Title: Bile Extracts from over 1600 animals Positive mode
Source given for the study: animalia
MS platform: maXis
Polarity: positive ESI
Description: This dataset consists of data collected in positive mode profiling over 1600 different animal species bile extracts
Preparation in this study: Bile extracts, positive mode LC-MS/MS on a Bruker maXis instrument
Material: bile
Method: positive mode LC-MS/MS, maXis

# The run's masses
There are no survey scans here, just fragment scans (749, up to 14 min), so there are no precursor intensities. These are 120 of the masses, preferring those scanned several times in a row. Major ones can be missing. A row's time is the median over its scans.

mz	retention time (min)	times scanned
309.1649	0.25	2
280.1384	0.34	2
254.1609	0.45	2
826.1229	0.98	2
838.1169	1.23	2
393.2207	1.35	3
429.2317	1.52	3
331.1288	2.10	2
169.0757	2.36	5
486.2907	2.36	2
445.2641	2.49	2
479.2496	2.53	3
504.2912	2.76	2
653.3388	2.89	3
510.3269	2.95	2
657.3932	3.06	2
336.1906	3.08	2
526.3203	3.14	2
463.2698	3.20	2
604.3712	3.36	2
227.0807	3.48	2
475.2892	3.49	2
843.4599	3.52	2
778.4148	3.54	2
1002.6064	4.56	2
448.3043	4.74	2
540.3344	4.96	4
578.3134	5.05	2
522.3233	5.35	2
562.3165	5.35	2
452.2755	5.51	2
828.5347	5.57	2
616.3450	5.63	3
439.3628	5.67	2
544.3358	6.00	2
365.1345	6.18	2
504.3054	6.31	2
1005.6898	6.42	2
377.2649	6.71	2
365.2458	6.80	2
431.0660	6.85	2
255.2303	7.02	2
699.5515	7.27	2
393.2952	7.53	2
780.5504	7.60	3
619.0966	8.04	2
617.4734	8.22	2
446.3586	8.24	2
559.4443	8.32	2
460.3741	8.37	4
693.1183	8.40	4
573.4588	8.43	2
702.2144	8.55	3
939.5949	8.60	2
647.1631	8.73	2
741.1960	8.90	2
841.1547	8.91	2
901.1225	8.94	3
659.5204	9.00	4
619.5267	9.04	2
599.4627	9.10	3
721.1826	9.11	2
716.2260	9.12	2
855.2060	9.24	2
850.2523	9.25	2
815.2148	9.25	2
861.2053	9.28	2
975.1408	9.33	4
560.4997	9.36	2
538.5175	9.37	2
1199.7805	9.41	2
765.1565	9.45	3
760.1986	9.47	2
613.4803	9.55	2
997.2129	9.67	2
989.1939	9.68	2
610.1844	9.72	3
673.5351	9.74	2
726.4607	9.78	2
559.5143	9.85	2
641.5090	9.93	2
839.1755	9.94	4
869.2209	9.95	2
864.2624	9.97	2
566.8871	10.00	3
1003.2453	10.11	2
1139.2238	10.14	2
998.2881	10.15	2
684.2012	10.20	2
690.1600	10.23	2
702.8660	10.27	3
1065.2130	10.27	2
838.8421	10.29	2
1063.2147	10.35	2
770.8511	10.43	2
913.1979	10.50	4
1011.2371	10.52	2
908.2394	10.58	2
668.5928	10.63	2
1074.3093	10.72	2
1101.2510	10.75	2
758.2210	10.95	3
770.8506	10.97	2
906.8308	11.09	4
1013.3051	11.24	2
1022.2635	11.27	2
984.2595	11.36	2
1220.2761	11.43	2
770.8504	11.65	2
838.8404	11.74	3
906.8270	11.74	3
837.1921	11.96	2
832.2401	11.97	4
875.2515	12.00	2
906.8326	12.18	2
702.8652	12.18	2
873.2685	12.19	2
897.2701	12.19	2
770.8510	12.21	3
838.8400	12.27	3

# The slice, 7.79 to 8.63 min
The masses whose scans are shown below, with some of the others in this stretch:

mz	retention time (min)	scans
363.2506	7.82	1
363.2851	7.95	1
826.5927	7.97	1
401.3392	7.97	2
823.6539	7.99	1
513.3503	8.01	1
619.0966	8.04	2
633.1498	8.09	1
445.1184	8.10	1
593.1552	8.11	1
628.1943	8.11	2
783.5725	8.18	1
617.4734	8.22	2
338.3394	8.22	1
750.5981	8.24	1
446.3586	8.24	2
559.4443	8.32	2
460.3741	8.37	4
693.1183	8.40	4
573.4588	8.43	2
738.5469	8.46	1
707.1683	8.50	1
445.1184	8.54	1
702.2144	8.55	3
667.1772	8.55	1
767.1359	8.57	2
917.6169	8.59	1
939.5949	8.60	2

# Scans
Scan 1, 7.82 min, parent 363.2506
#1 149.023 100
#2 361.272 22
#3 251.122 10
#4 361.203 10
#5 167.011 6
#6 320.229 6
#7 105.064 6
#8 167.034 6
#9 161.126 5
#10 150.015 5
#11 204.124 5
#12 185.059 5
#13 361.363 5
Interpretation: Ion formula C20H36NaO4+; adduct and structure open. This scan alone may not settle the call.

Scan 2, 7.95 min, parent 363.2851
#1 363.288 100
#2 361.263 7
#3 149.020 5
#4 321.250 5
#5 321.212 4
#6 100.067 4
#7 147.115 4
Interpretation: Ion formula C21H40NaO3+; adduct and structure open. This scan alone may not settle the call.

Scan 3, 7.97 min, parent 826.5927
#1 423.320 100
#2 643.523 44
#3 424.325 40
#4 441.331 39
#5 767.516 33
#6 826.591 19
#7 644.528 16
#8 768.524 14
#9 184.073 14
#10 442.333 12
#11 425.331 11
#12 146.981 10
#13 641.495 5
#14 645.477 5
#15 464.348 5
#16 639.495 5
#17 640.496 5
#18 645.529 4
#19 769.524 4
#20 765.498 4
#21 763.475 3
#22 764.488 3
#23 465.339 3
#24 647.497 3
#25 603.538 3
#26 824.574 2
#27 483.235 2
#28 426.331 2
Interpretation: Probably PC 36:1;O, C44H86NO9P, as [M+Na]+. Estimated probability 0.76.
Annotated peaks:
  146.981 C2H5NaO4P+
  464.348 C24H51NO5P+
  767.516 C41H77NaO9P+ loss of C3H9N
  826.591 C44H86NNaO9P+ (precursor)

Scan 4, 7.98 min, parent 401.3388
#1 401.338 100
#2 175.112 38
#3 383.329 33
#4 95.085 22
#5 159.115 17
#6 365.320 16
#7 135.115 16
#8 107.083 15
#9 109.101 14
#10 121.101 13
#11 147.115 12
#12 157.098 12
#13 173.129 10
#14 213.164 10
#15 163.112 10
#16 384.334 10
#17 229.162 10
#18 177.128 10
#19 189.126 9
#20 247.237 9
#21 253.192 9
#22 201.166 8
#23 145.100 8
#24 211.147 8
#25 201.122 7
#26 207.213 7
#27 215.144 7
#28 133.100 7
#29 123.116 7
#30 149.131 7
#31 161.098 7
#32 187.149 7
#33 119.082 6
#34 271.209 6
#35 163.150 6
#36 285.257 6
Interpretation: Likely formula C27H44O2 ([M+H]+, ion C27H45O2+). Estimated probability 0.94. Class: Steroids and steroid derivatives.
Annotated peaks:
  95.085 C7H11+
  109.101 C8H13+
  121.101 C9H13+
  123.116 C9H15+
  133.100 C10H13+
  135.115 C10H15+
  145.100 C11H13+
  147.115 C11H15+
  149.131 C11H17+
  159.115 C12H15+
  163.112 C11H15O+
  175.112 C12H15O+
  177.128 C12H17O+
  187.149 C14H19+
  189.126 C13H17O+
  211.147 C16H19+
  213.164 C16H21+ loss of C11H24O2
  215.144 C15H19O+ loss of C12H26O
  285.257 C21H33+ loss of C6H12O2
  365.320 C27H41+ loss of 2 H2O
  383.329 C27H43O+ loss of H2O
  401.338 C27H45O2+ (precursor)

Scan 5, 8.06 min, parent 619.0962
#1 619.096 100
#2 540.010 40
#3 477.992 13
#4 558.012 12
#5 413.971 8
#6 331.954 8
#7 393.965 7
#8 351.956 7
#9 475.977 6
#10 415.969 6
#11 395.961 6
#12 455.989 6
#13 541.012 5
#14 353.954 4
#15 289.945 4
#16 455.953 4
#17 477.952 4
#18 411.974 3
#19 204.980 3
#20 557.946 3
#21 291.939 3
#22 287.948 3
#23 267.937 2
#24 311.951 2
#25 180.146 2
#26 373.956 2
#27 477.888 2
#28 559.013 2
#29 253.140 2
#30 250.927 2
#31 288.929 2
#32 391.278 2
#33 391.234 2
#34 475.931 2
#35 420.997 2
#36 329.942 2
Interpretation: Reads as inorganic or metal-containing ion. This scan alone may not settle the call. Estimated probability 0.72.

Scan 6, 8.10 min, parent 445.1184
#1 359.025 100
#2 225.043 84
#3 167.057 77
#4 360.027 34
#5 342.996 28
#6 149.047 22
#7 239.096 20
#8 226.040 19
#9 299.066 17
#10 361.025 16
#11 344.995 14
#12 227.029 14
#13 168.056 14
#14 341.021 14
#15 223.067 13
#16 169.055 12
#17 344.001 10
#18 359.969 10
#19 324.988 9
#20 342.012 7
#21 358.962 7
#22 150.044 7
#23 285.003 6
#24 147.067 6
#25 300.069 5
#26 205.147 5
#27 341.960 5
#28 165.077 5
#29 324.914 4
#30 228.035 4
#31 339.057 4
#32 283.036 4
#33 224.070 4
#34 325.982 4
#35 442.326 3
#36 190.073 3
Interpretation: Reads as siloxane background ion. Estimated probability 0.95.

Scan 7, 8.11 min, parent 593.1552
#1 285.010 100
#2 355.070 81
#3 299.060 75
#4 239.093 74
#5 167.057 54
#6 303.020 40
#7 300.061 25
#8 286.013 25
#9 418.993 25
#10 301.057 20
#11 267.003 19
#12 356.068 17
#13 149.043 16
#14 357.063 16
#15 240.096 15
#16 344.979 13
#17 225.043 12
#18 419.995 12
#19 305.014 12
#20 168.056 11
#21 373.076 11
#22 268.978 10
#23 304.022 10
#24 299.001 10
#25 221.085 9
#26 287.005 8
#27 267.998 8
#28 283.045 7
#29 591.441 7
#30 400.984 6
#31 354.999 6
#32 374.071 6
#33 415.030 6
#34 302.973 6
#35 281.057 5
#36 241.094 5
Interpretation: Reads as siloxane background ion. Estimated probability 0.95.

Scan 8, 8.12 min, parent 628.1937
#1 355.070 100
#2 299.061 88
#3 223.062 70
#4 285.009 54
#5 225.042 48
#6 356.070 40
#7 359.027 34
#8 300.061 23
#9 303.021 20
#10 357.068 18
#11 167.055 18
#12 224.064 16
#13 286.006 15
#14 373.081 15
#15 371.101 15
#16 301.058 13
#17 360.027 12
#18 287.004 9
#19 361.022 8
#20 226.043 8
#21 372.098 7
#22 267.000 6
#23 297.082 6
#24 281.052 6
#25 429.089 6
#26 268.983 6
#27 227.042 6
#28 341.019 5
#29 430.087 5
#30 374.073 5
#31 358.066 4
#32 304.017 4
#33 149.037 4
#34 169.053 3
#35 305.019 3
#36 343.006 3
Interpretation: Reads as siloxane background ion. Estimated probability 0.95.

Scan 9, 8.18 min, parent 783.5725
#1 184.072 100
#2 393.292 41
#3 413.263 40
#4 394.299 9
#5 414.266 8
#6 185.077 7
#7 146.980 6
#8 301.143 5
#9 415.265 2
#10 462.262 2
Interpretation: Tentatively the lipid PC 36:4 (C44H80NO8P, [M+H]+). The selected precursor is its M+1 isotope peak. Estimated probability 0.62.

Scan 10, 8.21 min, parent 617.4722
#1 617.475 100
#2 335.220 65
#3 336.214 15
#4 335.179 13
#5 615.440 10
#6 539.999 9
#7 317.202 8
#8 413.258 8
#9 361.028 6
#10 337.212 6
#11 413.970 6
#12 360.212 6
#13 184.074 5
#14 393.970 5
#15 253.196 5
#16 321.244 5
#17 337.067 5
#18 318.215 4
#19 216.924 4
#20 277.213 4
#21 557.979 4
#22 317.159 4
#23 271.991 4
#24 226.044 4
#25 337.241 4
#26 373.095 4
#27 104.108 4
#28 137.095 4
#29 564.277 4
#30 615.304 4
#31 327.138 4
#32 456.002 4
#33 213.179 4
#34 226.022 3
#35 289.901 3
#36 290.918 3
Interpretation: Likely formula C36H66O6 ([M+Na]+, ion C36H66NaO6+). This scan alone may not settle the call. Estimated probability 0.74.
Annotated peaks:
  253.196 C19H25+
  321.244 C20H33O3+
  617.475 C36H66NaO6+ (precursor)

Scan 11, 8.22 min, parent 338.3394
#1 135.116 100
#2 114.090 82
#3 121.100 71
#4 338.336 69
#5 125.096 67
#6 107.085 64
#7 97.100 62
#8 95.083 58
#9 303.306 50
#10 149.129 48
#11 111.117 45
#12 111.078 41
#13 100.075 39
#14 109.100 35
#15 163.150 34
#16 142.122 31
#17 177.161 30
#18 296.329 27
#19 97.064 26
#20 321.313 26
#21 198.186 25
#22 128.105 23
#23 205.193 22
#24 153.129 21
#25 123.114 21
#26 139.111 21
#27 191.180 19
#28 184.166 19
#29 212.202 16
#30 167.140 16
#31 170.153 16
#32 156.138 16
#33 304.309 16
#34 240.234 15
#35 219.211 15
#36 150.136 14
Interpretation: C22H43NO, seen as [M+H]+: FA 22:1 amide.
Annotated peaks:
  97.100 C7H13+
  100.075 C5H10NO+
  107.085 C8H11+
  109.100 C8H13+
  111.117 C8H15+
  114.090 C6H12NO+
  121.100 C9H13+
  125.096 C8H13O+
  128.105 C7H14NO+
  135.116 C10H15+
  139.111 C9H15O+ loss of C13H29N
  142.122 C8H16NO+ loss of C14H28
  156.138 C9H18NO+ loss of C13H26
  170.153 C10H20NO+ loss of C12H24
  198.186 C12H24NO+ loss of C10H20
  212.202 C13H26NO+ loss of C9H18
  296.329 C20H42N+ loss of C2H2O
  303.306 C22H39+ loss of H2O + NH3
  321.313 C22H41O+ loss of NH3

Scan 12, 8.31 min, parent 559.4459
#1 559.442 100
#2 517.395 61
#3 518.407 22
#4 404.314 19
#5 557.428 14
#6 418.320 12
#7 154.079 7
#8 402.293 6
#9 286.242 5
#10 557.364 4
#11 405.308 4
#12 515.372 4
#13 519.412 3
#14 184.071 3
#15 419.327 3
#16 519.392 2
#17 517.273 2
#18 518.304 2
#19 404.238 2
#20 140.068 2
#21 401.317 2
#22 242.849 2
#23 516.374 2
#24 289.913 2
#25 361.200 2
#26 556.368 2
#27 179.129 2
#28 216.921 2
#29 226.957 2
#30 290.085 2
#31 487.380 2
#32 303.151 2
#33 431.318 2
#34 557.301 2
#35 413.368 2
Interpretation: Tentative composition C34H64KO3+. This ion alone may not settle the call. Estimated probability 0.57.
Annotated peaks:
  405.308 C24H46KO2+ loss of C10H18O
  419.327 C25H48KO2+ loss of C9H16O
  517.395 C31H58KO3+ loss of C3H6
  559.442 C34H64KO3+ (precursor)

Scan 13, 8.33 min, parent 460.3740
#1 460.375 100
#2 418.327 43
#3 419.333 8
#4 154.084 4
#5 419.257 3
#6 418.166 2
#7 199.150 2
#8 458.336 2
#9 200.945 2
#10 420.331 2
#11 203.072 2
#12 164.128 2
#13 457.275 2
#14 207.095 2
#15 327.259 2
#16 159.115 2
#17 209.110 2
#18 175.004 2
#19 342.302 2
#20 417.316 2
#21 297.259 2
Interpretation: Neutral losses: C3H6 to 418.327. Candidate ion formulas, none certain: C24H50N3O5+ 0.18. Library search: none.

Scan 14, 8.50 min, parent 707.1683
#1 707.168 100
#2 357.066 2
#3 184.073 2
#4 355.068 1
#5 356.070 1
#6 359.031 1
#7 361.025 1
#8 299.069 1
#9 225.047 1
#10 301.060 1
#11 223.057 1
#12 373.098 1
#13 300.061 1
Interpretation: Reads as siloxane background ion. This scan alone may not settle the call. Estimated probability 0.93.

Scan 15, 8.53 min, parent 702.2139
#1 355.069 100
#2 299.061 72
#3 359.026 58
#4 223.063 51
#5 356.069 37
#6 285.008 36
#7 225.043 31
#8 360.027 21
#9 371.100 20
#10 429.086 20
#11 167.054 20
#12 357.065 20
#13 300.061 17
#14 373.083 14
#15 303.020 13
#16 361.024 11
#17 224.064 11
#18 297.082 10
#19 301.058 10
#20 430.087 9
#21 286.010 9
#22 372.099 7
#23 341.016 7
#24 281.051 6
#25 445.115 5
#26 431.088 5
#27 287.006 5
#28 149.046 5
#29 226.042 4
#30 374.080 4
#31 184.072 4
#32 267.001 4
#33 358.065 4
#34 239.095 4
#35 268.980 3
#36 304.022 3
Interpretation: Reads as siloxane background ion. Estimated probability 0.95.

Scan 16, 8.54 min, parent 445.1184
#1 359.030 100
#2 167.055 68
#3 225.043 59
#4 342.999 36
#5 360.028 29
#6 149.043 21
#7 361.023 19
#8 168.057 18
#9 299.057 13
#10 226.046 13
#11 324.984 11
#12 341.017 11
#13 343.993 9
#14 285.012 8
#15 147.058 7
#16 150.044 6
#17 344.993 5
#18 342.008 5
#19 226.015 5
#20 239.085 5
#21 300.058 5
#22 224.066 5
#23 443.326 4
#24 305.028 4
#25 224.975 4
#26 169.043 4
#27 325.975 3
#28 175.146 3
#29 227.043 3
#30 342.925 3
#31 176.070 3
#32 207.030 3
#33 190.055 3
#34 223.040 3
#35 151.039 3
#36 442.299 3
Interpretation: Reads as siloxane background ion. Estimated probability 0.95.

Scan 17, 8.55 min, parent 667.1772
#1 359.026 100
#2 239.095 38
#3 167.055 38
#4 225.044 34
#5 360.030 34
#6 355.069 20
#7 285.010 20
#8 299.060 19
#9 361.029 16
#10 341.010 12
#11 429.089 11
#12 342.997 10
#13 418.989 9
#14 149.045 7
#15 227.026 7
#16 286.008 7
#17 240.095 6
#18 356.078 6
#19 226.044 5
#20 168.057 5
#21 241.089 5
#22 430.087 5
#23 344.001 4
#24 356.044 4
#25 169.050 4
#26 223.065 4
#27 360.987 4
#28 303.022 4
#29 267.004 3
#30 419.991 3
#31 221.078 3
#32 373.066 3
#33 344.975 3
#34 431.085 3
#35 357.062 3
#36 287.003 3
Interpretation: Reads as siloxane background ion. Estimated probability 0.95.

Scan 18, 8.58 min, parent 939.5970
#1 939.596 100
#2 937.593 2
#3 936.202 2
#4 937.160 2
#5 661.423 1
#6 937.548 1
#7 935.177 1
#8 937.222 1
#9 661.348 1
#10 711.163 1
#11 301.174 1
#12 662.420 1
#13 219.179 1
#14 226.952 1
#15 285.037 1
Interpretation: Tentative composition C49H89NaO13P+. This scan alone may not settle the call.

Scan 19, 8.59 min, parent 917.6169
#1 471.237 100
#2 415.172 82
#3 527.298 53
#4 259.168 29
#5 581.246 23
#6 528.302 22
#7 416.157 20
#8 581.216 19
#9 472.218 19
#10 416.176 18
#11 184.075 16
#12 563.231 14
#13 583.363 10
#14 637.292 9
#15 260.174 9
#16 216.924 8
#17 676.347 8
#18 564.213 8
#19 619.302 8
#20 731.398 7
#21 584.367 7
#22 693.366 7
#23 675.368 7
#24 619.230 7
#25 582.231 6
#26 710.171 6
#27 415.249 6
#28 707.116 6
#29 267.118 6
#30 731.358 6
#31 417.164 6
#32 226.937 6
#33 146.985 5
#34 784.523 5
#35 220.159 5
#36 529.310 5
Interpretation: Tentatively CC(C)(C)c1cc(CCC(=O)OCC(CO)(COC(=O)CCc2cc(C(C)(C)C)c(O)c(C(C)(C)C)c2)COC(=O)CCc2cc(C(C)(C)C)c(O)c(C(C)(C)C)c2)cc(C(C)(C)C)c1O (C56H84O10, [M+H]+). This scan alone may not settle the call. Estimated probability 0.67.
Possible structures for C56H84O10 [M+H]+ (probability):
  CC(C)(C)c1cc(CCC(=O)OCC(CO)(COC(=O)CCc2cc(C(C)(C)C)c(O)c(C(C)(C)C)c2)COC(=O)CCc2cc(C(C)(C)C)c(O)c(C(C)(C)C)c2)cc(C(C)(C)C)c1O (0.67)
  none of these (0.33)
Annotated peaks:
  259.168 C17H23O2+
  267.118 C21H15+
  471.237 C27H35O7+
  527.298 C31H43O7+
  529.310 C31H45O7+
  563.231 C32H35O9+
  583.363 C35H51O7+
  637.292 C36H45O10+
  693.366 C40H53O10+

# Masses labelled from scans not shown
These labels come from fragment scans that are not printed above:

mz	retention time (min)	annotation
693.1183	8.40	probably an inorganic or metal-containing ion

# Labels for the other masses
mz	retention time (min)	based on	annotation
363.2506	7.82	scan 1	probably C20H36NaO4+
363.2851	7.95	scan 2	probably C21H40NaO3+
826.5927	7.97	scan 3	likely PC 36:1;O, C44H86NO9P [M+Na]+
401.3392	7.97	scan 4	probably C27H44O2 [M+H]+
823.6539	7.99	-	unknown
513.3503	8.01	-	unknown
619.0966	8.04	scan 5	probably an inorganic or metal-containing ion
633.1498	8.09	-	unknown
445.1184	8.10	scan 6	probably a siloxane background ion
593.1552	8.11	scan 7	probably a siloxane background ion
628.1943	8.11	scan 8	probably a siloxane background ion
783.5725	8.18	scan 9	perhaps an isotope peak of C44H81NO8P+
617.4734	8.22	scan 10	probably C36H66O6 [M+Na]+
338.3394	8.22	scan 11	putatively FA 22:1 amide, C22H43NO [M+H]+, usually a lab contaminant
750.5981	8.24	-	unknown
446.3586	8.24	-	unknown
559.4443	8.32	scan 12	tentatively C34H64KO3+
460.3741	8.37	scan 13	unknown
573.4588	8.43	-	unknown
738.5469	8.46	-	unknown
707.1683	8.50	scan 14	probably a siloxane background ion
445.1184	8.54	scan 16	probably a siloxane background ion
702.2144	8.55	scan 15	probably a siloxane background ion
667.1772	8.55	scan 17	probably a siloxane background ion
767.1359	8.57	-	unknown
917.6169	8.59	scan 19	tentatively CC(C)(C)c1cc(CCC(=O)OCC(CO)(COC(=O)CCc2cc(C(C)(C)C)c(O)c(C(C)(C)C)c2)COC(=O)CCc2cc(C(C)(C)C)c(O)c(C(C)(C)C)c2)cc(C(C)(C)C)c1O, C56H84O10 [M+H]+, usually a lab contaminant
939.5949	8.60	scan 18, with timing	tentatively C49H89NaO13P+, though it may just be [M+Na]+ of the molecule that gives 917.6169 (C56H84O10), usually a lab contaminant